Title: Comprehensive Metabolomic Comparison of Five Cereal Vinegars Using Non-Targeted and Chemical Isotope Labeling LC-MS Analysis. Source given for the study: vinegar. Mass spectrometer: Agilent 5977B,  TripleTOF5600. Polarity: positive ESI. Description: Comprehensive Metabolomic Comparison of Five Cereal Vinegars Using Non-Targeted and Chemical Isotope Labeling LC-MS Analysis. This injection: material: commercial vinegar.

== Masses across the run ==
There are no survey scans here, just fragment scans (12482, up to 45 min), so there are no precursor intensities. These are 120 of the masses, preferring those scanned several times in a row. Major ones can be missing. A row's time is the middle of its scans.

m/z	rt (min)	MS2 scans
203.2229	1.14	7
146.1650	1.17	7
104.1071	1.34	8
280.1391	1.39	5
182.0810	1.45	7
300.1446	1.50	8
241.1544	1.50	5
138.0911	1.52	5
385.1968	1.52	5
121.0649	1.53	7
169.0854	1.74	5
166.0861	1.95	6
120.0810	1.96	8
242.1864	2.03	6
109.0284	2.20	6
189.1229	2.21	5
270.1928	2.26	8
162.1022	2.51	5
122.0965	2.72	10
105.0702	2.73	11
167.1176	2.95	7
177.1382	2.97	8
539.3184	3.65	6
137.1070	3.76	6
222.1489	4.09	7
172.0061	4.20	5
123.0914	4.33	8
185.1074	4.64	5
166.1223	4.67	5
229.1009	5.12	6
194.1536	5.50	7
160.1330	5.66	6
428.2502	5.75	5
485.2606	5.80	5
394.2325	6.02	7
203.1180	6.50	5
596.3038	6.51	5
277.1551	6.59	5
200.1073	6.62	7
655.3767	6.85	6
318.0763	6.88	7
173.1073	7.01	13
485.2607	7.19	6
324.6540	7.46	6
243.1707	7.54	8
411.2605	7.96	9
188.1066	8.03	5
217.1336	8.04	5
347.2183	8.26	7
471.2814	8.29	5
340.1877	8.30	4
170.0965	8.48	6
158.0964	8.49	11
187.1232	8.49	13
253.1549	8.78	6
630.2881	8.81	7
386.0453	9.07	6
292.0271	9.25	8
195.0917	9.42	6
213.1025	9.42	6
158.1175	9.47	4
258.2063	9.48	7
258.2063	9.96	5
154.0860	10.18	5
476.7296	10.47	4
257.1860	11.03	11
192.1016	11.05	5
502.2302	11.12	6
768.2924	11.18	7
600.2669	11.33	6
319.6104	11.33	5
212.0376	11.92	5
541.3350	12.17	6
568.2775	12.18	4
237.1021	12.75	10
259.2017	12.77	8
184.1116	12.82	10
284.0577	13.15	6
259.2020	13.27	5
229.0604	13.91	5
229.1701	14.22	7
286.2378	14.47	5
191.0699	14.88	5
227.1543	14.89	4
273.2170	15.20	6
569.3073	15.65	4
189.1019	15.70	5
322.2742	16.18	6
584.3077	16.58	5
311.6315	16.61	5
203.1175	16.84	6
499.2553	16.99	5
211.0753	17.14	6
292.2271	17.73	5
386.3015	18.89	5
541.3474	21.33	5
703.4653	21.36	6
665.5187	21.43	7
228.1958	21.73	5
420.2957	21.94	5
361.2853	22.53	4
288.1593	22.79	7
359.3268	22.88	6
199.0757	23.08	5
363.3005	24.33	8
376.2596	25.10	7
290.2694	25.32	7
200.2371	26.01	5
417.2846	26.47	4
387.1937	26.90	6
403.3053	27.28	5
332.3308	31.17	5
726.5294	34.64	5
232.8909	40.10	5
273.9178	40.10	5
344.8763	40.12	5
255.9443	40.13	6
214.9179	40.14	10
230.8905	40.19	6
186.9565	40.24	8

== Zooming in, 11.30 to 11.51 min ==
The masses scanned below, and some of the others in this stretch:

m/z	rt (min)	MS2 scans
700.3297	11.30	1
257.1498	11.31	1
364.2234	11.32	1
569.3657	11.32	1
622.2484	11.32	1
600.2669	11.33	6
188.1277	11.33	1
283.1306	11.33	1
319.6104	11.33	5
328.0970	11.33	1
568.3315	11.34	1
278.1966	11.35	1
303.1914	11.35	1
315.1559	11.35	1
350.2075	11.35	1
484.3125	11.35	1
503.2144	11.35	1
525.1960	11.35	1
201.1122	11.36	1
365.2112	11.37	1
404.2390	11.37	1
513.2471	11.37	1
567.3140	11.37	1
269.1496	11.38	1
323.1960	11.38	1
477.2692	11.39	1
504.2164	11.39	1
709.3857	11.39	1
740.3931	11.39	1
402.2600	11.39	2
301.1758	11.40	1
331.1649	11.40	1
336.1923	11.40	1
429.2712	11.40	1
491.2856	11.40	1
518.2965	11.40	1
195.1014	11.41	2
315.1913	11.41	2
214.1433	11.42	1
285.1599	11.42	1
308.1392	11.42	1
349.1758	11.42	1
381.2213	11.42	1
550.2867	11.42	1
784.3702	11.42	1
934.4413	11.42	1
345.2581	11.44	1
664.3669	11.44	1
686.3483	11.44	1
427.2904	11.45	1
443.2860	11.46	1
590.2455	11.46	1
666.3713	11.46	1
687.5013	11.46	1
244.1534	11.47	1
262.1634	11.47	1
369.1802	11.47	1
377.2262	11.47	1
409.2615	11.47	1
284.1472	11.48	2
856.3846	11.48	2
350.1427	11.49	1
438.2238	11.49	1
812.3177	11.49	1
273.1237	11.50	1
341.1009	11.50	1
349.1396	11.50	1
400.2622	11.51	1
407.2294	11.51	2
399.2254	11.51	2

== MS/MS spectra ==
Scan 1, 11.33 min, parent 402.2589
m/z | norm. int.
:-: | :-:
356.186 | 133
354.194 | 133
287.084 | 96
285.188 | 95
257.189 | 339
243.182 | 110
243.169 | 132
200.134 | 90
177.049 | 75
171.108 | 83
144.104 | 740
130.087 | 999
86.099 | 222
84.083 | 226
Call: Composition C19H36N3O6+; not identified further. A better scan would help confirm this.

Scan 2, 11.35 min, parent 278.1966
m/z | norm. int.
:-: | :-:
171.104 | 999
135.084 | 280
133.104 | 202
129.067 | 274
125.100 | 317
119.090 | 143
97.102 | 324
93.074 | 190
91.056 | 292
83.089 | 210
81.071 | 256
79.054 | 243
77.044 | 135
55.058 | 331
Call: Low-mass fragments fit 97.102 C7H13+, 81.071 C6H9+.

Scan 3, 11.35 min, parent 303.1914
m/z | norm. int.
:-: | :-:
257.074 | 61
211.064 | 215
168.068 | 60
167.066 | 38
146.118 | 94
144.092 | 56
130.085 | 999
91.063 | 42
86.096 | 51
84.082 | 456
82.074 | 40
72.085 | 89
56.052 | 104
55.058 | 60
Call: Low-mass fragments fit 86.096 C5H12N+, 84.082 C5H10N+. Possible markers: 84.082 (lysine or pipecolate immonium).

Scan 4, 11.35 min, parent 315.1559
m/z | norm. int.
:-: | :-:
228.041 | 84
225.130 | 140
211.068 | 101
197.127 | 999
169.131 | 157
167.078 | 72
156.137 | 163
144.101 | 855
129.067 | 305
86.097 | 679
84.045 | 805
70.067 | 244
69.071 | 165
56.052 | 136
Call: Low-mass fragments fit 86.097 C5H12N+, 84.045 C4H6NO+. Possible markers: 86.097 (leucine or isoleucine immonium), 84.045 (glutamate or glutamine fragment).

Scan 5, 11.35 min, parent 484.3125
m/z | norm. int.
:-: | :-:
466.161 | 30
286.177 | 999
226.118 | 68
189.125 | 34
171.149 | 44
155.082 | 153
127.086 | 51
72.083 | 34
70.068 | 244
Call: Ion C23H42N5O6+, likely [M+H]+ of C23H41N5O6; structure open. Confidence 0.80.

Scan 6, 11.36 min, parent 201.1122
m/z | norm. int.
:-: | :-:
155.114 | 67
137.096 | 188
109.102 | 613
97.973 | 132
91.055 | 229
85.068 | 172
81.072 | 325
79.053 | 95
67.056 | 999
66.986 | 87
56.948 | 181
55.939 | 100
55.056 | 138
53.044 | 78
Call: Mass differences fit CH2O2 + H2O to 137.096, C6H10O4 to 55.056. Best ion formula, uncertain: C10H17O4+. A better scan would help confirm this. Some main peaks are unassigned, so the spectrum may be mixed.

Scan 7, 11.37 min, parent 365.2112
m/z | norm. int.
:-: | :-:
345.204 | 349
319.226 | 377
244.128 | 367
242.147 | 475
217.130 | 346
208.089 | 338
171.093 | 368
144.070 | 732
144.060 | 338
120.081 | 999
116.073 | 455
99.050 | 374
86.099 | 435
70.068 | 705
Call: Low-mass fragments fit 120.081 C8H10N+. Possible markers: 120.081 (phenylalanine immonium).

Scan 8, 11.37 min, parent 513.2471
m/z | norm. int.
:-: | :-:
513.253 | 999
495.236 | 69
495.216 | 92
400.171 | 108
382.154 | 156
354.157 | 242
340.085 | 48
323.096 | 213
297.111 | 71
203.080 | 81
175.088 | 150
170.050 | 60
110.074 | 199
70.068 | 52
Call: Mass differences fit H2O to 495.236.

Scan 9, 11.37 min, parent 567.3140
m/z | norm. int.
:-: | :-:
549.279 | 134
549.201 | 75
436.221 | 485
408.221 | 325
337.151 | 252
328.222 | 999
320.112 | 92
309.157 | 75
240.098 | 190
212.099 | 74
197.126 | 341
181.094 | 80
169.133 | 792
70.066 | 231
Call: Low-mass fragments fit 70.066 C4H8N+. Possible markers: 70.066 (proline immonium).

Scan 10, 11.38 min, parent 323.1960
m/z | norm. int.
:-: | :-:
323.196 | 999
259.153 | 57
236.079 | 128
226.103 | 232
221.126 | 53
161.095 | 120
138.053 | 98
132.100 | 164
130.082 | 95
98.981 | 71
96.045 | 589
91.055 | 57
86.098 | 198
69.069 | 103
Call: Composition C17H27N2O4+; not identified further. A better scan would help confirm this.

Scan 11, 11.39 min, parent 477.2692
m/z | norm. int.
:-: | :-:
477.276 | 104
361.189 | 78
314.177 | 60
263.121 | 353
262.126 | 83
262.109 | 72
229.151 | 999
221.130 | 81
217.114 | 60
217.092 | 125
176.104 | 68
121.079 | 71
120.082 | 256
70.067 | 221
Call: Best ion formula, uncertain: C24H37N4O6+. A better scan would help confirm this. Some main peaks are unassigned, so the spectrum may be mixed.

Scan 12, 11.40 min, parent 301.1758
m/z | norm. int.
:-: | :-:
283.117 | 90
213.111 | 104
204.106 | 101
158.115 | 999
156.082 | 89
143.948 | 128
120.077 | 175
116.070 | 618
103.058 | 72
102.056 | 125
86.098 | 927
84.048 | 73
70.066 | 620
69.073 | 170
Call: Low-mass fragments fit 156.082 C11H10N+, 102.056 C4H8NO2+, 70.066 C4H8N+. Possible markers: 70.066 (proline immonium).

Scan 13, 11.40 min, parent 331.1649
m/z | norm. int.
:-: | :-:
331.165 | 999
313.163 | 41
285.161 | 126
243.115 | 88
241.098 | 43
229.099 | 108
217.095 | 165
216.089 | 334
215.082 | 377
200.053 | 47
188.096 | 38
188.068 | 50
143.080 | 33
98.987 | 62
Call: Mass differences fit CH2O2 to 285.161.

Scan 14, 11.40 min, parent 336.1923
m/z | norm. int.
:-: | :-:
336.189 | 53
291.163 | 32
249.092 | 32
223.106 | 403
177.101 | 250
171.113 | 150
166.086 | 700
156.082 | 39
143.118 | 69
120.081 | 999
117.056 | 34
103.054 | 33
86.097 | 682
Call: Tentatively Ile-Gly-Phe, CCC(C)C(N)C(=O)NCC(=O)NC(Cc1ccccc1)C(=O)O or a related isomer (C17H25N3O4, [M+H]+). Confidence 0.58. Class: Polypeptides.

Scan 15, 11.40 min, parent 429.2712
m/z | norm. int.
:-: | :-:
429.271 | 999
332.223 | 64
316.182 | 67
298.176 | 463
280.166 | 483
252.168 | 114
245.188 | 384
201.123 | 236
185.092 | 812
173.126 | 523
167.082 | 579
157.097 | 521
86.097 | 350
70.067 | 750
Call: Ion C20H37N4O6+, likely [M+H]+ of C20H36N4O6; structure open. Confidence 0.89. Class: Polypeptides.

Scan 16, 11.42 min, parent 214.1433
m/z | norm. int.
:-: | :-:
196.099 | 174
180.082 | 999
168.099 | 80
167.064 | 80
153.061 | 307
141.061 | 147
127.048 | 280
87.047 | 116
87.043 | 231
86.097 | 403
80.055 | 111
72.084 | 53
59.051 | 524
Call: Low-mass fragments fit 87.043 C4H7O2+, 86.097 C5H12N+. Possible markers: 86.097 (leucine or isoleucine immonium).

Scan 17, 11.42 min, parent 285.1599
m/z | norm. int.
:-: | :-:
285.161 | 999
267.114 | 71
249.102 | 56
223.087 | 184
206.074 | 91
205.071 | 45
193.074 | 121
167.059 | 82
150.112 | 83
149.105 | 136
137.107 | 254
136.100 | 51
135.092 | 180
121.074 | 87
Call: Ion C17H21N2O2+, likely [M+H]+ of C17H20N2O2; structure open.

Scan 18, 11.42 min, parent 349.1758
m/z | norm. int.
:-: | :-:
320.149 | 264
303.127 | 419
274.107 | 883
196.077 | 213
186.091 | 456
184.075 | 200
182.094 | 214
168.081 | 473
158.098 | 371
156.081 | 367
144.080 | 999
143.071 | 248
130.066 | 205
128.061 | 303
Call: Best ion formula, uncertain: C18H25N2O5+. Confidence 0.57.
Ranked candidates for C18H24N2O5 [M+H]+: CC(C)(C)OC(=O)NC(Cc1c[nH]c2ccccc12)C(O)CC(=O)O (12%); CC(C)(C)OC(=O)C(C(=O)O)C(O)C(N)Cc1c[nH]c2ccccc12 (3%); not listed (85%)

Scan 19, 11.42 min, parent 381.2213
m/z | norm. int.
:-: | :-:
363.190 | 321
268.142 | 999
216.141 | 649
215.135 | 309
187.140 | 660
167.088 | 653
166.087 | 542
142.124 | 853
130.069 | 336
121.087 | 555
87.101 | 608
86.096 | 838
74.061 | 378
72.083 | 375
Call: Composition C19H30N3O5+; not identified further. What was isolated is the M+1 isotope of that ion.

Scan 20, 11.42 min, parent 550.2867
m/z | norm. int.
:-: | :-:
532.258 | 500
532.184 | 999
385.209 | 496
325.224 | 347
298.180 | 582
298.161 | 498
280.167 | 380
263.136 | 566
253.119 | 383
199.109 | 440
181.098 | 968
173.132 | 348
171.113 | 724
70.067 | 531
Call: Best ion formula, uncertain: C26H40N5O8+. Confidence 0.54.
Ranked candidates for C26H39N5O8 [M+H]+: CC(C)C(NC(=O)C(NC(=O)C1CCCN1)C(C)O)C(=O)NC(CO)C(=O)NC(Cc1ccccc1)C(=O)O (in silico) (10%); CC(C)(C)OC(=O)CC(NC(=O)C(N)CCCCNC(=O)CC(=O)O)C(=O)NC(Cc1ccccc1)C(N)=O (3%); not listed (87%)

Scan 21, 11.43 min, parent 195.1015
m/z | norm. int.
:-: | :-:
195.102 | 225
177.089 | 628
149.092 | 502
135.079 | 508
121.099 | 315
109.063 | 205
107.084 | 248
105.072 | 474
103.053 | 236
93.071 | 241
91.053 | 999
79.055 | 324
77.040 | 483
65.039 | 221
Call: Composition C11H15O3+; not identified further. A better scan would help confirm this.

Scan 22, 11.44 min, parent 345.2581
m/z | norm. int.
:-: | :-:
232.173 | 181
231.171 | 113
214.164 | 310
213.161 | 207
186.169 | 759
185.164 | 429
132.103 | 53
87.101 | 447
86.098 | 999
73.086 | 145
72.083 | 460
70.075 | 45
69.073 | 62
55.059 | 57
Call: Composition C17H34N3O4+; not identified further. What was isolated is the M+1 isotope of that ion.

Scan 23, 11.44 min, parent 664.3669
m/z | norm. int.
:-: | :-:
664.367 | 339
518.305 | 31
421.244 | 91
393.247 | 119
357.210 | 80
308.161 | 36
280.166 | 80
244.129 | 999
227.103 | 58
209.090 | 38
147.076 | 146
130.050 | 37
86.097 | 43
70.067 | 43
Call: Ion C31H50N7O9+, likely [M+H]+ of C31H49N7O9; structure open. Confidence 0.88.

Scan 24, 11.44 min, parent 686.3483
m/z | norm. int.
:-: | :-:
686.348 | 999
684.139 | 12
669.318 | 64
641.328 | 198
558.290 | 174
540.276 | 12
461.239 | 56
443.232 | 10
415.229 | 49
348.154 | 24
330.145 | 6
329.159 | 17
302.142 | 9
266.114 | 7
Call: Elutes with scan 23, and together they fit one molecule, C31H49N7O9, as [M+H]+ there and [M+Na]+ here. That would make the ion C31H49N7NaO9+.

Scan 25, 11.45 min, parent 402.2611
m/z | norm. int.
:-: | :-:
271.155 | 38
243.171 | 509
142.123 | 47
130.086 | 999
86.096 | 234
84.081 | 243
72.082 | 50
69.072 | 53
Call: Ion C19H36N3O6+, likely [M+H]+ of C19H35N3O6; structure open. Confidence 0.97.

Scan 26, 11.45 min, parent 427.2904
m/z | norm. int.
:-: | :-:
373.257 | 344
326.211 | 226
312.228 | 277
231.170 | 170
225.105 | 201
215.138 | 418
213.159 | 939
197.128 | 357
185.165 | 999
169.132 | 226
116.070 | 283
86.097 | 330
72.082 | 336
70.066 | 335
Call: Ion C21H39N4O5+, likely [M+H]+ of C21H38N4O5; structure open. Confidence 0.95.
Ranked candidates for C21H38N4O5 [M+H]+: CC(C)CC(NC(=O)C(N)C(C)C)C(=O)NC(C(=O)N1CCCC1C(=O)O)C(C)C (in silico) (9%); CCC(C)C(NC(=O)C(N)C(C)C)C(=O)NC(C(=O)N1CCCC1C(=O)O)C(C)C (in silico) (3%); not listed (88%)

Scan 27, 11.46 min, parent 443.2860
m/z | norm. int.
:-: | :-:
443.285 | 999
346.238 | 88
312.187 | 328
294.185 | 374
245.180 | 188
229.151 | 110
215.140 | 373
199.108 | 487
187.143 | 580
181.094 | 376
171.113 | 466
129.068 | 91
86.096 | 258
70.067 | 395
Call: Ion C21H39N4O6+, likely [M+H]+ of C21H38N4O6; structure open. Confidence 0.93. Class: Polypeptides.

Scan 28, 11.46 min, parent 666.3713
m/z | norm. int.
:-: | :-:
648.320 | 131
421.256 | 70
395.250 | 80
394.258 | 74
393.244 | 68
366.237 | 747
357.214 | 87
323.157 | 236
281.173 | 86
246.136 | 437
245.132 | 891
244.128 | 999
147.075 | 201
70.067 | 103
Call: Best ion formula, uncertain: C31H50N7O9+. What was isolated is the M+2 isotope of that ion. Confidence 0.65.

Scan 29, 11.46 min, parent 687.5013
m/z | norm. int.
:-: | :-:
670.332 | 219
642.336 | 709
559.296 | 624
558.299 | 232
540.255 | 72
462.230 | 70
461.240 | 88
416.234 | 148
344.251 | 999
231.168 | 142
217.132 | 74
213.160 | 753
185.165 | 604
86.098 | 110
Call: Composition C34H67N6O8+; not identified further. A better scan would help confirm this. Confidence 0.95.

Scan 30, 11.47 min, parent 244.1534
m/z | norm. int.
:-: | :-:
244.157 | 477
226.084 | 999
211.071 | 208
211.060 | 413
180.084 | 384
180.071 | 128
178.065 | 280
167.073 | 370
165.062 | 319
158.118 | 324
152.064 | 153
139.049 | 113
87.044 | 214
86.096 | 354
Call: Low-mass fragments fit 87.044 C4H7O2+, 86.096 C5H12N+. Possible markers: 86.096 (leucine or isoleucine immonium).

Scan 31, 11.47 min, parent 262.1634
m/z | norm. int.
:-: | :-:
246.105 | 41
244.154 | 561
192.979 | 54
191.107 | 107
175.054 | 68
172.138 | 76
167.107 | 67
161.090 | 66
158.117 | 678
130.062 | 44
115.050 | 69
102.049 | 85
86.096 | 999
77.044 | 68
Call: Mass differences fit H2O to 244.154. Low-mass fragments fit 86.096 C5H12N+. Possible markers: 86.096 (leucine or isoleucine immonium).

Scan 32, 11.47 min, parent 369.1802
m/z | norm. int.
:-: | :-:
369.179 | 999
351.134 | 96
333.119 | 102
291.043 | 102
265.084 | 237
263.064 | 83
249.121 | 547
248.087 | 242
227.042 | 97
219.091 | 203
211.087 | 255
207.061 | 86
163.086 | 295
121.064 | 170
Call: Best ion formula, uncertain: C21H25N2O4+.

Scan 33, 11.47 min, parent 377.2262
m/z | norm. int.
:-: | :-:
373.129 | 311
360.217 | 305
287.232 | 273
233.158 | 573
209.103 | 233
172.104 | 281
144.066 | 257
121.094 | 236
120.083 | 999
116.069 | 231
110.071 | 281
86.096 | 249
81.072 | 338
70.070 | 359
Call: Low-mass fragments fit 144.066 C6H10NO3+, 86.096 C5H12N+. Possible markers: 86.096 (leucine or isoleucine immonium).

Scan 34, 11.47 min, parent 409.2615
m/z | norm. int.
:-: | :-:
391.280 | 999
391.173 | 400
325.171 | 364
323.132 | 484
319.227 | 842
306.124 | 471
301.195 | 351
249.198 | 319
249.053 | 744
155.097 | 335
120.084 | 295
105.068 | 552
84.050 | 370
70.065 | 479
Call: Low-mass fragments fit 70.065 C4H8N+. Possible markers: 70.065 (proline immonium).

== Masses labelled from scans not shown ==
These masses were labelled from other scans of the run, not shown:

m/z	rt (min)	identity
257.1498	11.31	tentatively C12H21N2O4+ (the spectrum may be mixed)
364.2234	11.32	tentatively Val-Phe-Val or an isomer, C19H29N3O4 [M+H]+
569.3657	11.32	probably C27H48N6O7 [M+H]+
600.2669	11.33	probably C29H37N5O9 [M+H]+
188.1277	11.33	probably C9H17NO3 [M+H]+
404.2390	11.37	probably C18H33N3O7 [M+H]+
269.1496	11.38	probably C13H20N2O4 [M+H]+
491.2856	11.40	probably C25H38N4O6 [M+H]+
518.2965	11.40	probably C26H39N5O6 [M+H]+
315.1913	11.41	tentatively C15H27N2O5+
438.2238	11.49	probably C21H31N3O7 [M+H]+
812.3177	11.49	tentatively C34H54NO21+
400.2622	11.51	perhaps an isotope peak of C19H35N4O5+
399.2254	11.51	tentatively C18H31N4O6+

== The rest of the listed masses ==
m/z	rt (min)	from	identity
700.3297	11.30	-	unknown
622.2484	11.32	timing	probably [M+Na]+ of the molecule that gives 600.2669 (C29H37N5O9)
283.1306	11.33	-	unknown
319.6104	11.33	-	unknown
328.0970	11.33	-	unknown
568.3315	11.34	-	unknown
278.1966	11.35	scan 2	unknown
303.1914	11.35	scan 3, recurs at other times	unknown (perhaps background, or a peak's tail)
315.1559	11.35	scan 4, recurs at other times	unknown (perhaps background, or a peak's tail)
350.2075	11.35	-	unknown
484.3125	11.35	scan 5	probably C23H41N5O6 [M+H]+
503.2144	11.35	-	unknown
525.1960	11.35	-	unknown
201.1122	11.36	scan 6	tentatively C10H17O4+ (the spectrum may be mixed)
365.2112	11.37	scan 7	unknown
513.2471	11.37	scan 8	unknown
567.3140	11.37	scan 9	unknown
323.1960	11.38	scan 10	probably C17H27N2O4+
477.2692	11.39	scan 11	tentatively C24H37N4O6+ (the spectrum may be mixed)
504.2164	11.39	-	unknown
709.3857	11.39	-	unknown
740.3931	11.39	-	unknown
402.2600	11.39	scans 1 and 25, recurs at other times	probably C19H35N3O6 [M+H]+ (perhaps background, or a peak's tail)
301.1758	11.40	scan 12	unknown
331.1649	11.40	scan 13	unknown
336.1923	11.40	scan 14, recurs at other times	tentatively Ile-Gly-Phe or an isomer, C17H25N3O4 [M+H]+ (perhaps background, or a peak's tail)
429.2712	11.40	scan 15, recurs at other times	probably C20H36N4O6 [M+H]+ (perhaps background, or a peak's tail)
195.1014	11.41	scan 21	probably C11H15O3+
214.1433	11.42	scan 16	unknown
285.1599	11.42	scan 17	probably C17H20N2O2 [M+H]+
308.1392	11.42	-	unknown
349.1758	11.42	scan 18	tentatively C18H25N2O5+
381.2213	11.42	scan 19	perhaps an isotope peak of C19H30N3O5+
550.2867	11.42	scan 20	tentatively C26H40N5O8+
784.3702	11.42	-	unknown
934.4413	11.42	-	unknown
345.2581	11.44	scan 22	perhaps an isotope peak of C17H34N3O4+
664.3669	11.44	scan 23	probably C31H49N7O9 [M+H]+
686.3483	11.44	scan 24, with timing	probably [M+Na]+ of the molecule that gives 664.3669 (C31H49N7O9)
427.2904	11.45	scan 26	probably C21H38N4O5 [M+H]+
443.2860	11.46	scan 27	probably C21H38N4O6 [M+H]+
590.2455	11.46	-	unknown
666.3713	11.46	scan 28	perhaps an isotope peak of C31H50N7O9+
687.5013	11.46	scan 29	probably C34H67N6O8+
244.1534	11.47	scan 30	unknown
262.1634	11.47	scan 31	unknown
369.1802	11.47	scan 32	tentatively C21H25N2O4+
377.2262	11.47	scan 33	unknown
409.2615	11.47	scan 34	unknown
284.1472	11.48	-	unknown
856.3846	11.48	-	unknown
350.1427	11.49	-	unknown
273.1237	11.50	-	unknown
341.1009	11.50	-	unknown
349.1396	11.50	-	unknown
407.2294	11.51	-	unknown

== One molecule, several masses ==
- At 11.33 min, 2 masses probably come from one molecule, C29H37N5O9: 600.2669 [M+H]+ and 622.2484 [M+Na]+.
- At 11.44 min, 2 masses probably come from one molecule, C31H49N7O9: 664.3669 [M+H]+ and 686.3483 [M+Na]+.